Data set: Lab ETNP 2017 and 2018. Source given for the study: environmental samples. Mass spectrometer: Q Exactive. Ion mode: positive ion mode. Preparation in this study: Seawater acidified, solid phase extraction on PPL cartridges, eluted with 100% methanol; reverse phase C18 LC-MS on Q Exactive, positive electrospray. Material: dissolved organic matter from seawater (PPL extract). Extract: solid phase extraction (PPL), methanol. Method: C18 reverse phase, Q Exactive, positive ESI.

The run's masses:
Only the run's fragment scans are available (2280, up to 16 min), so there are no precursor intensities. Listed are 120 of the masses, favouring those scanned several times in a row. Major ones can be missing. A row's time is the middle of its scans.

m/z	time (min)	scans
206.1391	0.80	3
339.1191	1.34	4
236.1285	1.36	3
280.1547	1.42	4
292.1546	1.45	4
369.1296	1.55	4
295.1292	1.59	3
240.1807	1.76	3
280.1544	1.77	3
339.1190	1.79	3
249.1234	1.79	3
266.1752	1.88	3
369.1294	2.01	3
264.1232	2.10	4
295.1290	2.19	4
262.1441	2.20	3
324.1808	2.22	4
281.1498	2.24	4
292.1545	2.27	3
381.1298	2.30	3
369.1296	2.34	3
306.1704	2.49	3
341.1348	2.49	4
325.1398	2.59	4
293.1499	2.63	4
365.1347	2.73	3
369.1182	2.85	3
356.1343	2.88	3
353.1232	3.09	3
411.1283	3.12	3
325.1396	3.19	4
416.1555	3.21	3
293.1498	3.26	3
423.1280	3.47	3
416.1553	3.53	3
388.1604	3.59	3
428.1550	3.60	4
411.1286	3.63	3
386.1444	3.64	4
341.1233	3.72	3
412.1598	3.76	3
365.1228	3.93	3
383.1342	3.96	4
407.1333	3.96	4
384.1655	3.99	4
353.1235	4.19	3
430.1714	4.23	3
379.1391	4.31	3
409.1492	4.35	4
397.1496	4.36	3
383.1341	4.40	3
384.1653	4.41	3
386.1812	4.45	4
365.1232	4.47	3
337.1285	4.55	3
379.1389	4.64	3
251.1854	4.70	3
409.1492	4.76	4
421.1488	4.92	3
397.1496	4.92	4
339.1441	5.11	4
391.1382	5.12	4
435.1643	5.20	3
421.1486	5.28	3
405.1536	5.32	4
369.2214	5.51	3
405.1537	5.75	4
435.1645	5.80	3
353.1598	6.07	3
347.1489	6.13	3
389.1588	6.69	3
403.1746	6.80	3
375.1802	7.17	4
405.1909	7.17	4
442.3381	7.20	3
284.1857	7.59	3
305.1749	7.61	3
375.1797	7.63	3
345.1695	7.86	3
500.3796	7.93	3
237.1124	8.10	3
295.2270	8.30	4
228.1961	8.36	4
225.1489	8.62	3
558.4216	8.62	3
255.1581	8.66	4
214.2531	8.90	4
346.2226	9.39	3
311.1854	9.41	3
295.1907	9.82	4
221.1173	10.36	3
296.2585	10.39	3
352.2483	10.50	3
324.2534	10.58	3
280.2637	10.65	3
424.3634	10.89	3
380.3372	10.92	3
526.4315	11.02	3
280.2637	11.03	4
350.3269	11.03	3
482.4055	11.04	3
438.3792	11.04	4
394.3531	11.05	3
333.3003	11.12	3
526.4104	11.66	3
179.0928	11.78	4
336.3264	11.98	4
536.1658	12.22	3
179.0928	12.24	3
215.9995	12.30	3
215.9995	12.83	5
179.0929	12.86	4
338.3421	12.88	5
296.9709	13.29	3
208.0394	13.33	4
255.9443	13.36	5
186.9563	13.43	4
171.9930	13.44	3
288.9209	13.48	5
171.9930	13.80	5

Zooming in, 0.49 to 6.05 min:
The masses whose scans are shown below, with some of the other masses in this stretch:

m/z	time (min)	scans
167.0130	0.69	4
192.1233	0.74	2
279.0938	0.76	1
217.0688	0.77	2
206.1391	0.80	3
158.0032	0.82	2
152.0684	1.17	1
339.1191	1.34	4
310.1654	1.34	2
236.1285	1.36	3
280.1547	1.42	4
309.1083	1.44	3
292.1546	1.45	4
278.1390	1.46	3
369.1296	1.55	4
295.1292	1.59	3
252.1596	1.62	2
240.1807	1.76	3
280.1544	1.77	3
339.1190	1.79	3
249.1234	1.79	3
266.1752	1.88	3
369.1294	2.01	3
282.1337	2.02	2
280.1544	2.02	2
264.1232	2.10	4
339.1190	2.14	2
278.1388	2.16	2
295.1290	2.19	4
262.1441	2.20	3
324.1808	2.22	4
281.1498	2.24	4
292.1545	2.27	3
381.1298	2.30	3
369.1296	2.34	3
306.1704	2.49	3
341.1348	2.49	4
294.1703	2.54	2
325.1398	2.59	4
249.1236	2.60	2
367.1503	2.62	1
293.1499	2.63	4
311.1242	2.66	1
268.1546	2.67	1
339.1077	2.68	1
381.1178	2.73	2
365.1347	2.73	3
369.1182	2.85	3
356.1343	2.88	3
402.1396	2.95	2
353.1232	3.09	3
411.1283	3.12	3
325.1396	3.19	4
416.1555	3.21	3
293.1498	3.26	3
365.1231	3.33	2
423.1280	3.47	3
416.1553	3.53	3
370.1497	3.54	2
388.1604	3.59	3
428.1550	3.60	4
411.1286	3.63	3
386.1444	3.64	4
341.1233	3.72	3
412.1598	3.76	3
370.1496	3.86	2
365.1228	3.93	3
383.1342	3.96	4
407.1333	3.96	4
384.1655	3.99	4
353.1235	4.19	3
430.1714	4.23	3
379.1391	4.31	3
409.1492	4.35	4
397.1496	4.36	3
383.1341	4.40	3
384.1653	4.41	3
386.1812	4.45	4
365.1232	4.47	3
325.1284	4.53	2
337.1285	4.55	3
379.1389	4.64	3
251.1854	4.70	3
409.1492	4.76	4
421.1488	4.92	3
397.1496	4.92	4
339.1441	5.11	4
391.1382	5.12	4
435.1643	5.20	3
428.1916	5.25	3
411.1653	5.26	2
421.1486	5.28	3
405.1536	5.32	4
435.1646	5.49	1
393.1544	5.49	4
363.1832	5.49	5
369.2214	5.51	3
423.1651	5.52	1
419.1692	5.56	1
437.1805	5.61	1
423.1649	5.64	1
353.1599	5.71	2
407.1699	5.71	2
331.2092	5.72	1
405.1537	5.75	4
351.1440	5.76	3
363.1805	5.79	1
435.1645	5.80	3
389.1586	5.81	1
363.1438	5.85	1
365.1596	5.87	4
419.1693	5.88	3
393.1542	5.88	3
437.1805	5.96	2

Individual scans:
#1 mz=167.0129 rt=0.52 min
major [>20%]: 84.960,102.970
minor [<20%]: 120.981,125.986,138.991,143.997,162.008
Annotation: Reads as inorganic or metal-containing ion.

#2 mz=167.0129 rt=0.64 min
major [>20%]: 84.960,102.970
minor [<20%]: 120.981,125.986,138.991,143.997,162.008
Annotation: Reads as inorganic or metal-containing ion.

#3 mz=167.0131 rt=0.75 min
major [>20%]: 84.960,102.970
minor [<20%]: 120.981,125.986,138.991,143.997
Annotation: Reads as inorganic or metal-containing ion.

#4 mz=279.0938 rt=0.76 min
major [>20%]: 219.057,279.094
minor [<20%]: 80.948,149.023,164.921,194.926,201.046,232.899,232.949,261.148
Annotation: Ion formula C18H16OP+; adduct and structure open.

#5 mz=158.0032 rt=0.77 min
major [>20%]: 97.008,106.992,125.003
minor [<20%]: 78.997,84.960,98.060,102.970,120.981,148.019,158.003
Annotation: Probably not a sample metabolite as such: calcium adduct ion, CaC6H4N3+.

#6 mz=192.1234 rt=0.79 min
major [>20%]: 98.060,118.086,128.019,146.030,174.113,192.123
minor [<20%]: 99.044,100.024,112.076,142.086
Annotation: Mass differences fit H2O to 174.113. Peaks explained: 174.113 C8H16NO3+, 118.086 C5H12NO2+, 98.060 C5H8NO+. Tentative composition C8H18NO4+.

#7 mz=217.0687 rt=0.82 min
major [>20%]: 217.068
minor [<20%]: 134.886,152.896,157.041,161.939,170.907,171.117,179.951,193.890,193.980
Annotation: Tentative composition C7H14NaO6+. This scan alone may not settle the call.

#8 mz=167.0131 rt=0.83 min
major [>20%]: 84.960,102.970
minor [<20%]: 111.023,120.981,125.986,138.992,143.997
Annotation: Reads as inorganic or metal-containing ion.

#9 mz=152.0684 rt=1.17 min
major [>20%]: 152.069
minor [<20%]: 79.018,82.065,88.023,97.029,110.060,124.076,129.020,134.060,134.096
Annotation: Ion formula C6H11NNaO2+; adduct and structure open. This ion alone may not settle the call.

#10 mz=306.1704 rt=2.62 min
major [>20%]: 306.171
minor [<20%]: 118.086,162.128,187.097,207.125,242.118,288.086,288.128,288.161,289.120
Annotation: Mass differences fit H2O to 288.161. Fragments: 187.097 C9H15O4+, 162.128 C11H16N+, 118.086 C5H12NO2+. Tentative composition C17H24NO4+.

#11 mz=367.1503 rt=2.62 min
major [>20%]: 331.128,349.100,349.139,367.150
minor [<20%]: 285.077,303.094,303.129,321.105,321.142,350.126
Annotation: Mass differences fit H2O to 349.139. Ion formula C17H23N2O7+; adduct and structure open. This scan alone may not settle the call.

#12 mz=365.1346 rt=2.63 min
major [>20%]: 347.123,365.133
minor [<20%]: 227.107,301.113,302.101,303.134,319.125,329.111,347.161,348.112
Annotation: Mass differences fit H2O to 347.123. Tentative composition C17H21N2O7+. This scan alone may not settle the call.

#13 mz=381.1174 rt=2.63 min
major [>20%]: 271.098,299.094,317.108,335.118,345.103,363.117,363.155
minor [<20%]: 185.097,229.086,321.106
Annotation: No formula scored well. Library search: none.

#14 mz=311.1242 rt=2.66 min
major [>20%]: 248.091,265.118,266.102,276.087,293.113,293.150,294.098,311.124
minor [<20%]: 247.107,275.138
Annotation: Mass differences fit NH3 to 294.098, H2O to 293.113, CH3NO to 266.102, CH2O2 to 265.118. Peaks explained: 293.113 C14H17N2O5+, 265.118 C13H17N2O4+. Ion C14H19N2O6+, likely [M+H]+ of C14H18N2O6; structure open.

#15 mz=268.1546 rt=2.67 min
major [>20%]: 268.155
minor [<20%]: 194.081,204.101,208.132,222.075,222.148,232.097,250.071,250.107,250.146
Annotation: Mass differences fit CH2O2 to 222.148, C2H4O2 to 208.132. Fragments: 208.132 C12H18NO2+, 204.101 C12H14NO2+, 194.081 C10H12NO3+. Ion formula C14H22NO4+; adduct and structure open.

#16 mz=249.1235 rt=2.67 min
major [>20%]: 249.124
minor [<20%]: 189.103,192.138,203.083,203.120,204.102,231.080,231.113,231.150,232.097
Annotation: Mass differences fit NH3 to 232.097, H2O to 231.113, C2H4O2 to 189.103. Ion formula C13H17N2O3+; adduct and structure open.

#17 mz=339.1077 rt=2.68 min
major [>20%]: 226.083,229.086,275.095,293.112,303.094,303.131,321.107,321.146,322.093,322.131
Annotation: Tentative composition C16H19O8+. This ion alone may not settle the call.

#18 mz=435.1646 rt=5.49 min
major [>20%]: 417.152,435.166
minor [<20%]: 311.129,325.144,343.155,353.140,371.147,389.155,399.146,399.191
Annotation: Assigned product ions: 353.140 C21H21O5+, 325.144 C20H21O4+. Tentative composition C22H27O9+.

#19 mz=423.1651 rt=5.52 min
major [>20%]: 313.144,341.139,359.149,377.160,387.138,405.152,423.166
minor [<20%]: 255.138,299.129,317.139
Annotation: Mass differences fit CH2O2 to 377.160, CH2O2 + H2O to 359.149. Peaks explained: 377.160 C20H25O7+, 359.149 C20H23O6+, 341.139 C20H21O5+. Ion C21H27O9+, likely [M+H]+ of C21H26O9; structure open. Likely class: Prenol lipids.

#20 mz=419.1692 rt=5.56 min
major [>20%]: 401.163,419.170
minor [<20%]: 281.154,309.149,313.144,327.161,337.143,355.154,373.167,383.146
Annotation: Mass differences fit CH2O2 + H2O to 355.154. Fragments: 355.154 C21H23O5+, 337.143 C21H21O4+, 309.149 C20H21O3+, 281.154 C19H21O2+. Ion formula C22H27O8+; adduct and structure open.

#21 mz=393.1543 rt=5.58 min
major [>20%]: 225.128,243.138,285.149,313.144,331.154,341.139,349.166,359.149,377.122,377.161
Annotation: Assigned product ions: 331.154 C19H23O5+, 313.144 C19H21O4+, 285.149 C18H21O3+, 243.138 C16H19O2+. Tentative composition C20H25O8+.

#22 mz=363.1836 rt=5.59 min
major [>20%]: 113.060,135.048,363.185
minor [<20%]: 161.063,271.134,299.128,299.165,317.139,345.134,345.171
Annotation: Small ions: 113.060 C6H9O2+. Formula candidates: C17H31O6S+ 0.23. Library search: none.

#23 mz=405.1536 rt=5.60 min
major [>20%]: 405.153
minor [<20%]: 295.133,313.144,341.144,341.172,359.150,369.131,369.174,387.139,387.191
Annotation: Probably not a sample metabolite as such: calcium adduct ion, CaC15H29N2O8+.

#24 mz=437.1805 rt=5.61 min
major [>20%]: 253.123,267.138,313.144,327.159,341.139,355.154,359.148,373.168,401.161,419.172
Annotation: Fragment formulas: 401.161 C22H25O7+, 355.154 C21H23O5+, 327.159 C20H23O4+, 313.144 C19H21O4+. Ion C22H29O9+, likely [M+H]+ of C22H28O9; structure open.

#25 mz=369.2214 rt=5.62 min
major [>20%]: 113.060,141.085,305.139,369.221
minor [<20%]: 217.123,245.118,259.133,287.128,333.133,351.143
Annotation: Small ions: 113.060 C6H9O2+. No formula scored well. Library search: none.

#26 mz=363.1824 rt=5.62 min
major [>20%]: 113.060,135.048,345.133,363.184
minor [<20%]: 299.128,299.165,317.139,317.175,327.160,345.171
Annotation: Mass differences fit H2O to 345.171. Small ions: 113.060 C6H9O2+. No formula scored well. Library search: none.

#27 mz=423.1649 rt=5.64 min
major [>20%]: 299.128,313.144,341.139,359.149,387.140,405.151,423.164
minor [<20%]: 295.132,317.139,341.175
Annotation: Mass differences fit CH2O2 + H2O to 359.149. Assigned ions: 359.149 C20H23O6+, 341.139 C20H21O5+, 317.139 C18H21O5+, 313.144 C19H21O4+, 299.128 C18H19O4+, 295.132 C19H19O3+. Ion C21H27O9+, likely [M+H]+ of C21H26O9; structure open.

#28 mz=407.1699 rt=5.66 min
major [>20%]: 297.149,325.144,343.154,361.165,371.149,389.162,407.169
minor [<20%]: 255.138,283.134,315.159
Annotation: Mass differences fit 2 H2O to 371.149, CH2O2 to 361.165, CH2O2 + H2O to 343.154. Ion C21H27O8+, likely [M+H]+ of C21H26O8; structure open.

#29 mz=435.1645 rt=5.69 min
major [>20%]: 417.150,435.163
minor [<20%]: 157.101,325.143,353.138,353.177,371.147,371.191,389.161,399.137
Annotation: Tentative composition C22H27O9+. This scan alone may not settle the call.

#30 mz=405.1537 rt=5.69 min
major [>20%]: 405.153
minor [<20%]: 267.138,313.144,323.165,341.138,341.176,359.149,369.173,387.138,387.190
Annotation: Probably not a sample metabolite as such: calcium adduct ion, CaC15H29N2O8+.

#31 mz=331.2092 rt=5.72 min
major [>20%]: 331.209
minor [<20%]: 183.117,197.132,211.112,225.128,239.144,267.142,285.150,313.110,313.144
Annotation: Ion formula C15H32NaO6+; adduct and structure open. This ion alone may not settle the call.

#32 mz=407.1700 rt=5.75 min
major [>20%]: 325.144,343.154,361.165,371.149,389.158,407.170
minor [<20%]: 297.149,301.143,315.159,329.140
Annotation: Mass differences fit 2 H2O to 371.149, CH2O2 to 361.165, CH2O2 + H2O to 343.154. Peaks explained: 371.149 C21H23O6+, 361.165 C20H25O6+, 343.154 C20H23O5+, 325.144 C20H21O4+, 315.159 C19H23O4+, 297.149 C19H21O3+. Ion C21H27O8+, likely [M+H]+ of C21H26O8; structure open.

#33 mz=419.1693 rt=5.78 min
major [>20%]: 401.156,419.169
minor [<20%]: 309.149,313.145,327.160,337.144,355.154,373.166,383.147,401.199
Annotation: Mass differences fit CH2O2 + H2O to 355.154. Fragment formulas: 373.166 C21H25O6+, 355.154 C21H23O5+, 313.145 C19H21O4+, 309.149 C20H21O3+. Ion formula C22H27O8+; adduct and structure open.

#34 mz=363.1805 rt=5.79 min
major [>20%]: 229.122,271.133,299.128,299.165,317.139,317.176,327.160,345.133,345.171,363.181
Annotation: Mass differences fit H2O to 345.171, CH2O2 to 317.176, C2H6O to 317.139, CH2O2 + H2O to 299.165. Peaks explained: 345.171 C20H25O5+, 317.139 C18H21O5+, 299.128 C18H19O4+. Ion C20H27O6+, likely [M+H]+ of C20H26O6; structure open.

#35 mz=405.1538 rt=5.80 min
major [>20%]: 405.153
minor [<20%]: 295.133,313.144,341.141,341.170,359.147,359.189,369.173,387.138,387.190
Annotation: Ion formula C21H25O8+; adduct and structure open. This scan alone may not settle the call.

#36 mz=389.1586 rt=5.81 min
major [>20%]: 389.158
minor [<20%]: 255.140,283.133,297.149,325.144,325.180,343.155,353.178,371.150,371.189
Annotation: Mass differences fit CH2O2 + H2O to 325.144. Tentative composition C21H25O7+. This ion alone may not settle the call.

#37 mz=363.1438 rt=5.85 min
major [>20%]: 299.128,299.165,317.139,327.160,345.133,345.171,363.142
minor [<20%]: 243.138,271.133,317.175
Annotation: Mass differences fit H2O to 345.133, CH2O2 to 317.139, CH2O2 + H2O to 299.128. Peaks explained: 345.133 C19H21O6+, 317.139 C18H21O5+, 299.128 C18H19O4+, 271.133 C17H19O3+, 243.138 C16H19O2+. Ion C19H23O7+, likely [M+H]+ of C19H22O7; structure open.

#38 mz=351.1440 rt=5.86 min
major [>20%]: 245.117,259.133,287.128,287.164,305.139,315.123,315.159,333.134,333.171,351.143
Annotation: Mass differences fit H2O to 333.134, 2 H2O to 315.123, CH2O2 to 305.139, CH2O2 + H2O to 287.128. Fragments: 333.134 C18H21O6+, 305.139 C17H21O5+, 287.128 C17H19O4+, 245.117 C15H17O3+. Ion C18H23O7+, likely [M+H]+ of C18H22O7; structure open.

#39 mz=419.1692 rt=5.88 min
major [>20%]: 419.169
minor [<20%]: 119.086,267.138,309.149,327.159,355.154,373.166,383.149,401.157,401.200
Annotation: Mass differences fit 2 H2O to 383.149, CH2O2 + H2O to 355.154. Peaks explained: 383.149 C22H23O6+, 373.166 C21H25O6+, 355.154 C21H23O5+, 327.159 C20H23O4+, 309.149 C20H21O3+, 267.138 C18H19O2+. Ion formula C22H27O8+; adduct and structure open.

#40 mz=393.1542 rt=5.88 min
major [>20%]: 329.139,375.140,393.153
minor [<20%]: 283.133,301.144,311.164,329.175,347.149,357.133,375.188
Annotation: Mass differences fit 2 H2O to 357.133, CH2O2 to 347.149, CH2O2 + H2O to 329.139. Ion C20H25O8+, likely [M+H]+ of C20H24O8; structure open.

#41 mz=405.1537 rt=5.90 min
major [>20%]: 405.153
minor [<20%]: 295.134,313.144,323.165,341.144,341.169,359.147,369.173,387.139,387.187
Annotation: Probably not a sample metabolite as such: calcium adduct ion, CaC15H29N2O8+.

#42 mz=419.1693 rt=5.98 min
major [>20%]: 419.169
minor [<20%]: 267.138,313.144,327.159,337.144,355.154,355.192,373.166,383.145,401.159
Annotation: Mass differences fit H2O to 401.159, CH2O2 + H2O to 355.154. Assigned product ions: 401.159 C22H25O7+, 373.166 C21H25O6+, 355.154 C21H23O5+, 327.159 C20H23O4+. Tentative composition C22H27O8+.

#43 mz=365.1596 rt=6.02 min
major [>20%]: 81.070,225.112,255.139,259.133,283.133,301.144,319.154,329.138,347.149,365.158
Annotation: Mass differences fit H2O to 347.149, 2 H2O to 329.138, CH2O2 to 319.154, CH2O2 + H2O to 301.144. Assigned product ions: 347.149 C19H23O6+, 301.144 C18H21O4+, 225.112 C12H17O4+, 81.070 C6H9+. Ion C19H25O7+, likely [M+H]+ of C19H24O7; structure open.

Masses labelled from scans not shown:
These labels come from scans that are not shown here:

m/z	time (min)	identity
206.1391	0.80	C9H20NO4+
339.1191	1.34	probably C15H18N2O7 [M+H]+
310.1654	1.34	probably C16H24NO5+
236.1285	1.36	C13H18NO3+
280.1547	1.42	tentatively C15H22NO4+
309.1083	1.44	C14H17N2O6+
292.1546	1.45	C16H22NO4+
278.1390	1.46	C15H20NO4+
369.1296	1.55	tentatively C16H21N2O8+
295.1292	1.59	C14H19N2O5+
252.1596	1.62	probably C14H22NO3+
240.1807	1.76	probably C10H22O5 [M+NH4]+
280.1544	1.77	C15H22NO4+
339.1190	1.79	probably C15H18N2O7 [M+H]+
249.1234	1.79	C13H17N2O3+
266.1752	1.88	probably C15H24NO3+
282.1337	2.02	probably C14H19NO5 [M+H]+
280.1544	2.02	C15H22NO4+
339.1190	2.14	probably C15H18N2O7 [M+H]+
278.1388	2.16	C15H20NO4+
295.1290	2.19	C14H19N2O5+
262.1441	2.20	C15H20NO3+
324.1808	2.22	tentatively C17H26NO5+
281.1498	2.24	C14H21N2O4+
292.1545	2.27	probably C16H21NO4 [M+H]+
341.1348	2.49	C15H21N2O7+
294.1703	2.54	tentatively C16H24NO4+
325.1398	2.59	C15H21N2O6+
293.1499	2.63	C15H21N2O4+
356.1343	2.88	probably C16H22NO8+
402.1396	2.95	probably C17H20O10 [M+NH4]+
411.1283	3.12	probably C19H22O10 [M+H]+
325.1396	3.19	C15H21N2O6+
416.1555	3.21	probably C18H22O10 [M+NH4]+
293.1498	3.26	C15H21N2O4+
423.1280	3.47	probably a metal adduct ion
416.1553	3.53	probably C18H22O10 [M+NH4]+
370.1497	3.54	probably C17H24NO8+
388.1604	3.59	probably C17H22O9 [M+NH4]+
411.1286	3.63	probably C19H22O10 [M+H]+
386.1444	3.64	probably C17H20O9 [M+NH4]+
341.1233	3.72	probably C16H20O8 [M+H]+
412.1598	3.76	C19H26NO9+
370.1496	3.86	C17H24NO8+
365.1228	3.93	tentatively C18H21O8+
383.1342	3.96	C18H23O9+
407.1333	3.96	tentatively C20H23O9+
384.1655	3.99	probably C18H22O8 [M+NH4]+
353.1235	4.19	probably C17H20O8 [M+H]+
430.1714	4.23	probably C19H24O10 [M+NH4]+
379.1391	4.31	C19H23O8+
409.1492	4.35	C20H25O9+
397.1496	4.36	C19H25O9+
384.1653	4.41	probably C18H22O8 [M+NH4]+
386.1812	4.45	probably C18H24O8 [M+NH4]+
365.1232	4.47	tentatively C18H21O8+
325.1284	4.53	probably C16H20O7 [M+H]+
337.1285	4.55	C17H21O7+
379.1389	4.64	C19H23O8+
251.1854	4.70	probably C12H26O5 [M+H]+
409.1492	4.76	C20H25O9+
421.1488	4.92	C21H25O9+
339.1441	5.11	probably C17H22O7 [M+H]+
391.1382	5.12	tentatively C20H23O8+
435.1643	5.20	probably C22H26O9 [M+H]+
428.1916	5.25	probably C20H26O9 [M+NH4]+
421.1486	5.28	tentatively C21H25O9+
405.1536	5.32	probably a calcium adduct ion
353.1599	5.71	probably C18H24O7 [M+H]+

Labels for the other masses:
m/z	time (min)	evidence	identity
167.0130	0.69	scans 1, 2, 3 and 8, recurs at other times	probably an inorganic or metal-containing ion (perhaps background, or a peak's tail)
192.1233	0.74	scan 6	tentatively C8H18NO4+
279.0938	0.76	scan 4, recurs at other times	probably C18H16OP+ (perhaps background, or a peak's tail)
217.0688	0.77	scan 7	tentatively C7H14NaO6+
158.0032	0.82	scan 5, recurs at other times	probably a calcium adduct ion (perhaps background, or a peak's tail)
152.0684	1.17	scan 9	probably C6H11NNaO2+
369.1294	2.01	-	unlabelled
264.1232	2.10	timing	probably [M+H-H2O]+ of the molecule that gives 282.1337 (C14H19NO5)
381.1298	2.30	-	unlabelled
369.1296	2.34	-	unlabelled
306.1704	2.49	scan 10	tentatively C17H24NO4+
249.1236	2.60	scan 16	probably C13H17N2O3+
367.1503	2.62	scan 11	probably C17H23N2O7+
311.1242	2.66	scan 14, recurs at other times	probably C14H18N2O6 [M+H]+ (perhaps background, or a peak's tail)
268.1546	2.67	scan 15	probably C14H22NO4+
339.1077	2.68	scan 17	tentatively C16H19O8+
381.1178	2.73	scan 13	unlabelled
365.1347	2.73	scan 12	tentatively C17H21N2O7+
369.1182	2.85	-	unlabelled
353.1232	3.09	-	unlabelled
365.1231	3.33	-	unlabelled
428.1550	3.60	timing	probably [M+NH4]+ of the molecule that gives 411.1286 (C19H22O10)
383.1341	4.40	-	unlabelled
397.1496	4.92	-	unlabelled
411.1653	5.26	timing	probably [M+H]+ of the molecule that gives 428.1916 (C20H26O9)
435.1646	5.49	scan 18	tentatively C22H27O9+
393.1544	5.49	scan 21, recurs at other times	tentatively C20H25O8+ (perhaps background, or a peak's tail)
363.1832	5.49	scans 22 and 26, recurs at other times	unlabelled (perhaps background, or a peak's tail)
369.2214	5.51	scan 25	unlabelled
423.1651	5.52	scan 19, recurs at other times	probably C21H26O9 [M+H]+ (perhaps background, or a peak's tail)
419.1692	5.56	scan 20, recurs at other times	C22H27O8+ (perhaps background, or a peak's tail)
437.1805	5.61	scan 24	probably C22H28O9 [M+H]+
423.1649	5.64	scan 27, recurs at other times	probably C21H26O9 [M+H]+ (perhaps background, or a peak's tail)
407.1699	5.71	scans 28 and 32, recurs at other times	probably C21H26O8 [M+H]+ (perhaps background, or a peak's tail)
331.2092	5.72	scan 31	probably C15H32NaO6+
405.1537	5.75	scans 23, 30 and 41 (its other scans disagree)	probably a calcium adduct ion
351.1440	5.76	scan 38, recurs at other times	probably C18H22O7 [M+H]+ (perhaps background, or a peak's tail)
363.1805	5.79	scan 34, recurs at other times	probably C20H26O6 [M+H]+ (perhaps background, or a peak's tail)
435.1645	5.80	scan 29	tentatively C22H27O9+
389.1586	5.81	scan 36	tentatively C21H25O7+
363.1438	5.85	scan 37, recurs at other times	probably C19H22O7 [M+H]+ (perhaps background, or a peak's tail)
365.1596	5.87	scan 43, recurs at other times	probably C19H24O7 [M+H]+ (perhaps background, or a peak's tail)
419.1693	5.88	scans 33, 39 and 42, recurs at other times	C22H27O8+ (perhaps background, or a peak's tail)
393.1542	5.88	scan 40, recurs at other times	probably C20H24O8 [M+H]+ (perhaps background, or a peak's tail)
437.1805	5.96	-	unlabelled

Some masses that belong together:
- At 2.02 min, 2 masses probably come from one molecule, C14H19NO5: 282.1337 [M+H]+ and 264.1232 [M+H-H2O]+.
- At 3.63 min, 2 masses probably come from one molecule, C19H22O10: 411.1286 [M+H]+ and 428.1550 [M+NH4]+.
- At 5.25 min, 2 masses probably come from one molecule, C20H26O9: 428.1916 [M+NH4]+ and 411.1653 [M+H]+.